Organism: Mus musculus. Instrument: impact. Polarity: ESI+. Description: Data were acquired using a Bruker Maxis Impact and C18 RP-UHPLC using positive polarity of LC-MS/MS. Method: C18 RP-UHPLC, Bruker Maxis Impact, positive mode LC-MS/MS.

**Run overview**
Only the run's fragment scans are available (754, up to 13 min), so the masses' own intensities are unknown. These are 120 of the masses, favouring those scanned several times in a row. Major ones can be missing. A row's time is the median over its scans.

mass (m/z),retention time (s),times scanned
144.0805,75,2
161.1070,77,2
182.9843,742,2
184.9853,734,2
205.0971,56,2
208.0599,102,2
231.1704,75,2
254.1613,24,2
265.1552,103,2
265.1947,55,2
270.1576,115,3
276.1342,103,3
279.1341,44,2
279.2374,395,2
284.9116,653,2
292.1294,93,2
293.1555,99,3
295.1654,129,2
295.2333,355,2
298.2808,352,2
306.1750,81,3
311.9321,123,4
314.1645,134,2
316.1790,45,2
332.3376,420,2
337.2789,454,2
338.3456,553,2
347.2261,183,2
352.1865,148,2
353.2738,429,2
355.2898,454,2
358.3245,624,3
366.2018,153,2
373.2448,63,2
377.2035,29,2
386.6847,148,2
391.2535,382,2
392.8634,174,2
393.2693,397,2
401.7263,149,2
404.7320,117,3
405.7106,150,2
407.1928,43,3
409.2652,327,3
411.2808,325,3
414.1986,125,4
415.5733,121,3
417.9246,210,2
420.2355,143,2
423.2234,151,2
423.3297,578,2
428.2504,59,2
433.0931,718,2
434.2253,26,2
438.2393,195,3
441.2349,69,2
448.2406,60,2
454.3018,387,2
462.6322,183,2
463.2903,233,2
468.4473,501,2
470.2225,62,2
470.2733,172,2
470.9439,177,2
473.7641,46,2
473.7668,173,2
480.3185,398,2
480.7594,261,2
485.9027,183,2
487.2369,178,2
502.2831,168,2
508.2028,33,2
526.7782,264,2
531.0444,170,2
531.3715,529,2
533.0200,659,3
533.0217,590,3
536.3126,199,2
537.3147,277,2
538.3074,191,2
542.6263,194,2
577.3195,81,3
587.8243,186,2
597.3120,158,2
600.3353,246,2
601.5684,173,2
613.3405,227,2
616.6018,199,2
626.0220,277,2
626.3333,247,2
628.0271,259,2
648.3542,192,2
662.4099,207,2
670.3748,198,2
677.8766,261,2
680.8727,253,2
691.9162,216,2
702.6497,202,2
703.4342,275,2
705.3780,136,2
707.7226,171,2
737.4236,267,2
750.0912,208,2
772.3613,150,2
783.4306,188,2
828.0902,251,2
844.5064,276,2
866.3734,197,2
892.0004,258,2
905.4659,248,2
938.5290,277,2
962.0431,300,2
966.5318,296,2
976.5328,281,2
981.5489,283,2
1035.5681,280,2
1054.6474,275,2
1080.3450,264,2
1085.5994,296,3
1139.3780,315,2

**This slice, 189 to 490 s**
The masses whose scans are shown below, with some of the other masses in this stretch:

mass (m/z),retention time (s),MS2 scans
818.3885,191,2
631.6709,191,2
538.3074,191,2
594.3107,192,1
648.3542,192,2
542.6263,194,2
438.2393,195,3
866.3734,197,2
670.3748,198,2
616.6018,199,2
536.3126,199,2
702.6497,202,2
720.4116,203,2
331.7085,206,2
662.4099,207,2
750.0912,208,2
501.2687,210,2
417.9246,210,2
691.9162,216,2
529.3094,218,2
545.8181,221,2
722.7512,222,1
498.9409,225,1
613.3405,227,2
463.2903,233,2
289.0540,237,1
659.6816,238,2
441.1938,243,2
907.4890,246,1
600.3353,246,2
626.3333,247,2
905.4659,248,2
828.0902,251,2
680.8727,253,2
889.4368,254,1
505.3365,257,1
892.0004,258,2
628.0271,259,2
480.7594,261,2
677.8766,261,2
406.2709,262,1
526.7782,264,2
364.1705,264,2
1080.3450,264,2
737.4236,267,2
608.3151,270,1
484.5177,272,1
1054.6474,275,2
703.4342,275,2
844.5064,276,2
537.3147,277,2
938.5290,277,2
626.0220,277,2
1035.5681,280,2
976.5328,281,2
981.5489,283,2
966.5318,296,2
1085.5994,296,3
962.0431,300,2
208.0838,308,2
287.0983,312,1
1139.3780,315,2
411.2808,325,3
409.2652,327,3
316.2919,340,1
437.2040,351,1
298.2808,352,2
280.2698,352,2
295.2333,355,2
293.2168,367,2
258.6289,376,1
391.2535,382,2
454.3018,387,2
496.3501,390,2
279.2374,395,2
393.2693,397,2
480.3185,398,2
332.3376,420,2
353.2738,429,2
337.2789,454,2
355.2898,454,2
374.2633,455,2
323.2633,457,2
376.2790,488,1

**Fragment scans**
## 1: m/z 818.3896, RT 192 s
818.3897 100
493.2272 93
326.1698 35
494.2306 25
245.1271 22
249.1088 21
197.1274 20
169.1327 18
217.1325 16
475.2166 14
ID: Likely formula C38H55N7O13 ([M+H]+, ion C38H56N7O13+). (p = 0.87).
Assigned peaks:
  169.1327 = C9H17N2O+
  197.1274 = C10H17N2O2+
  217.1325 = C13H17N2O+
  326.1698 = C15H24N3O5+
  818.3897 = C38H56N7O13+ precursor
Ranked candidates for C38H55N7O13 [M+H]+:
  CC(C)C(NC(=O)C1CCCN1)C(=O)NC(CCC(=O)O)C(=O)N1CCCC1C(=O)NC(Cc1ccccc1)C(=O)NC(C(=O)NC(CCC(=O)O)C(=O)O)C(C)O (in silico), p=0.19
  other, p=0.81

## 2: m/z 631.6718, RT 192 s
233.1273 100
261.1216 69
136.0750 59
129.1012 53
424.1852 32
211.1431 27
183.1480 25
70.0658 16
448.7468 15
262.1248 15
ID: Fragments with one fitting formula: 70.0658 C4H8N+.

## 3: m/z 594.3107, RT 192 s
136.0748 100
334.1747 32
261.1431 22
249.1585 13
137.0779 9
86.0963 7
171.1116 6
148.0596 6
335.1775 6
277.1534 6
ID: Likely formula C28H43N5O9 ([M+H]+, ion C28H44N5O9+). (p = 0.99). Likely class: Polypeptides.
Assigned peaks:
  86.0963 = C5H12N+
  136.0748 = C8H10NO+
  148.0596 = C5H10NO4+
  277.1534 = C15H21N2O3+
  334.1747 = C17H24N3O4+

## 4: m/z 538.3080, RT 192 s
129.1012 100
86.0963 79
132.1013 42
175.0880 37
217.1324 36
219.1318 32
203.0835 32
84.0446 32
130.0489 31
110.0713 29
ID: Fragments with one fitting formula: 86.0963 C5H12N+, 84.0446 C4H6NO+.

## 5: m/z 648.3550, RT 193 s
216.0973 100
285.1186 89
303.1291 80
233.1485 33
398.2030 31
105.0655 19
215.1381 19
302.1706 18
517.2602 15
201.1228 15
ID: Likely formula C27H49N7O11 ([M+H]+, ion C27H50N7O11+). (p = 0.88).
Assigned peaks:
  105.0655 = C3H9N2O2+
  201.1228 = C9H17N2O3+
  215.1381 = C10H19N2O3+
  216.0973 = C8H14N3O4+
  233.1485 = C10H21N2O4+
  517.2602 = C21H37N6O9+

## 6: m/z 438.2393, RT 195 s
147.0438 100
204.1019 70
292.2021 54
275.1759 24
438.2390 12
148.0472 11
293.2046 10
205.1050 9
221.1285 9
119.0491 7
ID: [M+H]+ of Dicoumaroyl Spermidine (C25H31N3O4); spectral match. O=C(C=Cc1ccc(O)cc1)NCCCCNCCCNC(=O)C=Cc1ccc(O)cc1.
Assigned peaks:
  119.0491 = C8H7O+ (piece *C=Cc1ccc(O)cc1)
  147.0438 = C9H7O2+ coumaroyl acylium
  204.1019 = C12H14NO2+ (piece *CCCNC(=O)C=Cc1ccc(O)cc1)
  221.1285 = C12H17N2O2+ (piece *NCCCNC(=O)C=Cc1ccc(O)cc1)
  275.1759 = C16H23N2O2+
  292.2021 = C16H26N3O2+
  438.2390 = C25H32N3O4+ precursor

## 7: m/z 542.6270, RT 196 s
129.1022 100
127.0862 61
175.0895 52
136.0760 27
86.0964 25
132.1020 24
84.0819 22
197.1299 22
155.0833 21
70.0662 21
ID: Fragments with one fitting formula: 136.0760 C8H10NO+, 132.1020 C6H14NO2+, 129.1022 C6H13N2O+, 86.0964 C5H12N+.

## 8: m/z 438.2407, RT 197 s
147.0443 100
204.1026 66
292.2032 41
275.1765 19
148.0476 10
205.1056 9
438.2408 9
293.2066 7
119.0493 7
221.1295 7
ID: Dicoumaroyl Spermidine, C25H31N3O4, [M+H]+, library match (level 2). SMILES O=C(C=Cc1ccc(O)cc1)NCCCCNCCCNC(=O)C=Cc1ccc(O)cc1.
Assigned peaks:
  119.0493 = C8H7O+ (piece *C=Cc1ccc(O)cc1)
  147.0443 = C9H7O2+ coumaroyl acylium
  204.1026 = C12H14NO2+ (piece *CCCNC(=O)C=Cc1ccc(O)cc1)
  275.1765 = C16H23N2O2+
  292.2032 = C18H28O3+•
  438.2408 = C25H32N3O4+ precursor

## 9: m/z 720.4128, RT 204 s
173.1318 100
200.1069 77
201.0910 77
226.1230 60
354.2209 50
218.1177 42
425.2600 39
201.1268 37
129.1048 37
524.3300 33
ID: Fragments with one fitting formula: 173.1318 C13H17+. Candidate ion formulas, none certain: C42H58NO9+ 0.09.

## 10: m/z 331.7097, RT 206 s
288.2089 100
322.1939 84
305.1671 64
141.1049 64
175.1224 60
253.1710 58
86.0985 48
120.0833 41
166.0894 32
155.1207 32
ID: Not annotated.

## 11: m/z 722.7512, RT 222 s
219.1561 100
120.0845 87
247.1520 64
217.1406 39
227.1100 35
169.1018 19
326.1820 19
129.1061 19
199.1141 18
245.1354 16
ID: Fragments with one fitting formula: 169.1018 C13H13+.

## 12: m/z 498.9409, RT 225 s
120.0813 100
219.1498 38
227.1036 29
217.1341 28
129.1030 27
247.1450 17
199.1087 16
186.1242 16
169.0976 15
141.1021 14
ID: Fragments with one fitting formula: 141.1021 C7H13N2O+, 120.0813 C8H10N+.

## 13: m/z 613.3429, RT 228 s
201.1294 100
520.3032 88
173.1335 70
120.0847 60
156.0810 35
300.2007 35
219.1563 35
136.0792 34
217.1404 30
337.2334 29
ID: Fragments with one fitting formula: 156.0810 C11H10N+.

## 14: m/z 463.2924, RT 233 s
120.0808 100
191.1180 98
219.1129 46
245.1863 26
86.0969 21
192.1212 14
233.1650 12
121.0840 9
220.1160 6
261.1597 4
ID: Likely formula C24H38N4O5 ([M+H]+, ion C24H39N4O5+). (p = 0.99).
Assigned peaks:
  86.0969 = C5H12N+
  120.0808 = C8H10N+
  191.1180 = C11H15N2O+
  219.1129 = C12H15N2O2+
  233.1650 = C14H21N2O+
  245.1863 = C12H25N2O3+
  261.1597 = C15H21N2O2+
Ranked candidates for C24H38N4O5 [M+H]+:
  CC(C)CC(NC(=O)C(CC(C)C)NC(=O)C(Cc1ccccc1)NC(=O)C(C)N)C(=O)O (in silico), p=0.14
  CCC(C)C(NC(=O)C(CC(C)C)NC(=O)C(Cc1ccccc1)NC(=O)C(C)N)C(=O)O (in silico), p=0.04
  other, p=0.82

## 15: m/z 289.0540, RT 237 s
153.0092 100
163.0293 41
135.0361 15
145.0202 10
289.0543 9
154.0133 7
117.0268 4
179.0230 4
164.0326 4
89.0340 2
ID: Likely formula C15H10ClFN2O ([M+H]+, ion C15H11ClFN2O+). (p = 0.88). Likely class: Benzene and substituted derivatives.
Assigned peaks:
  153.0092 = C8H6ClO+
  289.0543 = C15H11ClFN2O+ precursor

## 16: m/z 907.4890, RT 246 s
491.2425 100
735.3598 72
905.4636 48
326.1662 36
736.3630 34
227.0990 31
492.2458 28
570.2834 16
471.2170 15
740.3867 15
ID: Tentative composition C46H65N8O11+. What was isolated is the M+2 isotope of that ion. (p = 0.65)

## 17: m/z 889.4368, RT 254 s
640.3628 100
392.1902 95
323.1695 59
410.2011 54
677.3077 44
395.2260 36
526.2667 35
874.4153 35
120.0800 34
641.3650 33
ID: Fragments with one fitting formula: 120.0800 C8H10N+.

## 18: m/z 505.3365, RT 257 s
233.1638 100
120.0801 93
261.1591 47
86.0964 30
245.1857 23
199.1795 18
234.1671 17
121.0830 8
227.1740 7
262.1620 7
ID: Likely formula C27H44N4O5 ([M+H]+, ion C27H45N4O5+). (p = 0.99). Likely class: Polypeptides.
Assigned peaks:
  86.0964 = C5H12N+
  120.0801 = C8H10N+
  199.1795 = C11H23N2O+
  227.1740 = C12H23N2O2+
  233.1638 = C14H21N2O+
  245.1857 = C12H25N2O3+
  261.1591 = C15H21N2O2+

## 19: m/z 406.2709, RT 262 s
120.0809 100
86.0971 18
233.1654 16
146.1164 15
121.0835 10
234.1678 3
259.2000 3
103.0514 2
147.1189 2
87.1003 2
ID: Likely formula C22H35N3O4 ([M+H]+, ion C22H36N3O4+). (p = 0.97). Likely class: Polypeptides.
Assigned peaks:
  86.0971 = C5H12N+
  120.0809 = C8H10N+
  146.1164 = C7H16NO2+
  233.1654 = C14H21N2O+

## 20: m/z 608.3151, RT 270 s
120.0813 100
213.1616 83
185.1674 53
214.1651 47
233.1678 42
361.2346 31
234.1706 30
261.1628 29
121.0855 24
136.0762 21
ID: Tentative composition C33H43N4O7+. What was isolated is the M+1 isotope of that ion. (p = 0.66)

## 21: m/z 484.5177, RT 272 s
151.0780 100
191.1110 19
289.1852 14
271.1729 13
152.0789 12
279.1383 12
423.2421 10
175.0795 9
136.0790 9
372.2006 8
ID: Unassigned.

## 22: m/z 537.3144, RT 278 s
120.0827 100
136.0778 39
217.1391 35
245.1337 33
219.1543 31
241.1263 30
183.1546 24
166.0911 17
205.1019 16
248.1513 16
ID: No annotation.

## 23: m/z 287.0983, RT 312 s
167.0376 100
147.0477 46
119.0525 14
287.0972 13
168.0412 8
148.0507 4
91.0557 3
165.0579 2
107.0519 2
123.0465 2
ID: Candidate ion formulas, none certain: C10H23O5S2+ 0.18.

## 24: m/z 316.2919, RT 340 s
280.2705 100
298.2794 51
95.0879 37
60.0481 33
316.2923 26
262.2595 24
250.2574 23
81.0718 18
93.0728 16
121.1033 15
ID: Precursor loses 2 H2O to 280.2705, 3 H2O to 262.2595.

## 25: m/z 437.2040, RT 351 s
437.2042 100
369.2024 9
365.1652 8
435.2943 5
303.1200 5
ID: Tentative composition C23H30N2NaO5+. (p = 0.84).
Assigned peaks:
  303.1200 = C15H20NaO5+
  369.2024 = C21H30NaO4+ (loss of C2N2O)
  437.2042 = C23H30N2NaO5+ precursor

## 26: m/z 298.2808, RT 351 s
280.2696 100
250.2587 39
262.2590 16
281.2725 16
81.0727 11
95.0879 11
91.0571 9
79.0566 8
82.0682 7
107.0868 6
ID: Precursor loses H2O to 280.2696, 2 H2O to 262.2590.

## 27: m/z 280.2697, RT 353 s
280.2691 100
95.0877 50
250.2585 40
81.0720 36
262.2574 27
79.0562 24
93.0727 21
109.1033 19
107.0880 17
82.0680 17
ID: Precursor loses CH2O to 250.2585.

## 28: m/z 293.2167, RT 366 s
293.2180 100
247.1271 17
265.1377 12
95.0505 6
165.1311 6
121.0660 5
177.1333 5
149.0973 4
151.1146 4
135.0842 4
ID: Not annotated.

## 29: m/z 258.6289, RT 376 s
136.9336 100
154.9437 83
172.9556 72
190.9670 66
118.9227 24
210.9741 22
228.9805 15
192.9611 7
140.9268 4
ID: Likely inorganic or metal-containing ion. (p = 0.80)

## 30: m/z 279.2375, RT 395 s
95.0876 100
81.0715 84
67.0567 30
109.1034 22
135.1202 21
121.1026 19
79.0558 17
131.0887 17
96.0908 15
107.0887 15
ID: No confident match or formula.

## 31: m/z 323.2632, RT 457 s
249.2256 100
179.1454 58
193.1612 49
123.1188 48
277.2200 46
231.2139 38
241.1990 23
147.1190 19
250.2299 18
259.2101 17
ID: Precursor loses C2H6O to 277.2200.

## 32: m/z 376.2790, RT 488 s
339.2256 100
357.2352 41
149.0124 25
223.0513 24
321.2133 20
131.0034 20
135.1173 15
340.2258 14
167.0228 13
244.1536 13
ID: Fragments with one fitting formula: 135.1173 C10H15+.

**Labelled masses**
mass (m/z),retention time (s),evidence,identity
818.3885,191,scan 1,probably C38H55N7O13 [M+H]+
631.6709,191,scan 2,no label
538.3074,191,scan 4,no label
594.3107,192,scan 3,probably C28H43N5O9 [M+H]+
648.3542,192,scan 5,probably C27H49N7O11 [M+H]+
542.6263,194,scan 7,no label
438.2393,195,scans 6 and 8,"putatively Dicoumaroyl Spermidine, C25H31N3O4 [M+H]+"
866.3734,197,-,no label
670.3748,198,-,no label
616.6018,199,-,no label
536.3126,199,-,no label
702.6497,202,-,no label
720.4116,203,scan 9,no label
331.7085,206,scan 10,no label
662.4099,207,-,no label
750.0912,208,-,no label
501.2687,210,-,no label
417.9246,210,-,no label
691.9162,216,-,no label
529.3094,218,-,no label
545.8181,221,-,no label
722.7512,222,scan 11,no label
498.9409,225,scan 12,no label
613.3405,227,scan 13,no label
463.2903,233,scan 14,probably C24H38N4O5 [M+H]+
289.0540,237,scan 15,probably C15H10ClFN2O [M+H]+
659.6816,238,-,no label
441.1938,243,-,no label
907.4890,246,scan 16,perhaps an isotope peak of C46H65N8O11+
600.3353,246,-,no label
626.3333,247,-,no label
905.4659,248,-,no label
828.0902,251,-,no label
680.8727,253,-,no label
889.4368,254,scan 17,no label
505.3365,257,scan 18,probably C27H44N4O5 [M+H]+
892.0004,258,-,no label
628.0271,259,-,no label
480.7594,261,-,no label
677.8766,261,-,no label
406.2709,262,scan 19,probably C22H35N3O4 [M+H]+
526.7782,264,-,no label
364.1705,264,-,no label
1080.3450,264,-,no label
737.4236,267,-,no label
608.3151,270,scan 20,perhaps an isotope peak of C33H43N4O7+
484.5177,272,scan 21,no label
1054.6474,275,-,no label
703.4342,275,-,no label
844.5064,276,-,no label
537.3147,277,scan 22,no label
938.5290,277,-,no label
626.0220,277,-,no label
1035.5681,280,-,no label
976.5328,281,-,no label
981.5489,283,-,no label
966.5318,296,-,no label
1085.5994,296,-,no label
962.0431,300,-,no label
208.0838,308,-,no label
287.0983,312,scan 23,no label
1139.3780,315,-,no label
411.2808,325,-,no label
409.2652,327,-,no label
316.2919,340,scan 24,no label
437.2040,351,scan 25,tentatively C23H30N2NaO5+
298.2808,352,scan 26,no label
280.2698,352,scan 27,no label
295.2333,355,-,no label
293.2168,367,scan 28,no label
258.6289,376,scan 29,probably an inorganic or metal-containing ion
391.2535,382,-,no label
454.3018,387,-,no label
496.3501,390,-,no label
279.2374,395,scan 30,no label
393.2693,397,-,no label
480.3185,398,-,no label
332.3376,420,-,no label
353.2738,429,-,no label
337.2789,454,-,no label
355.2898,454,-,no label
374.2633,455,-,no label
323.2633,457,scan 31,no label
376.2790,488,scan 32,no label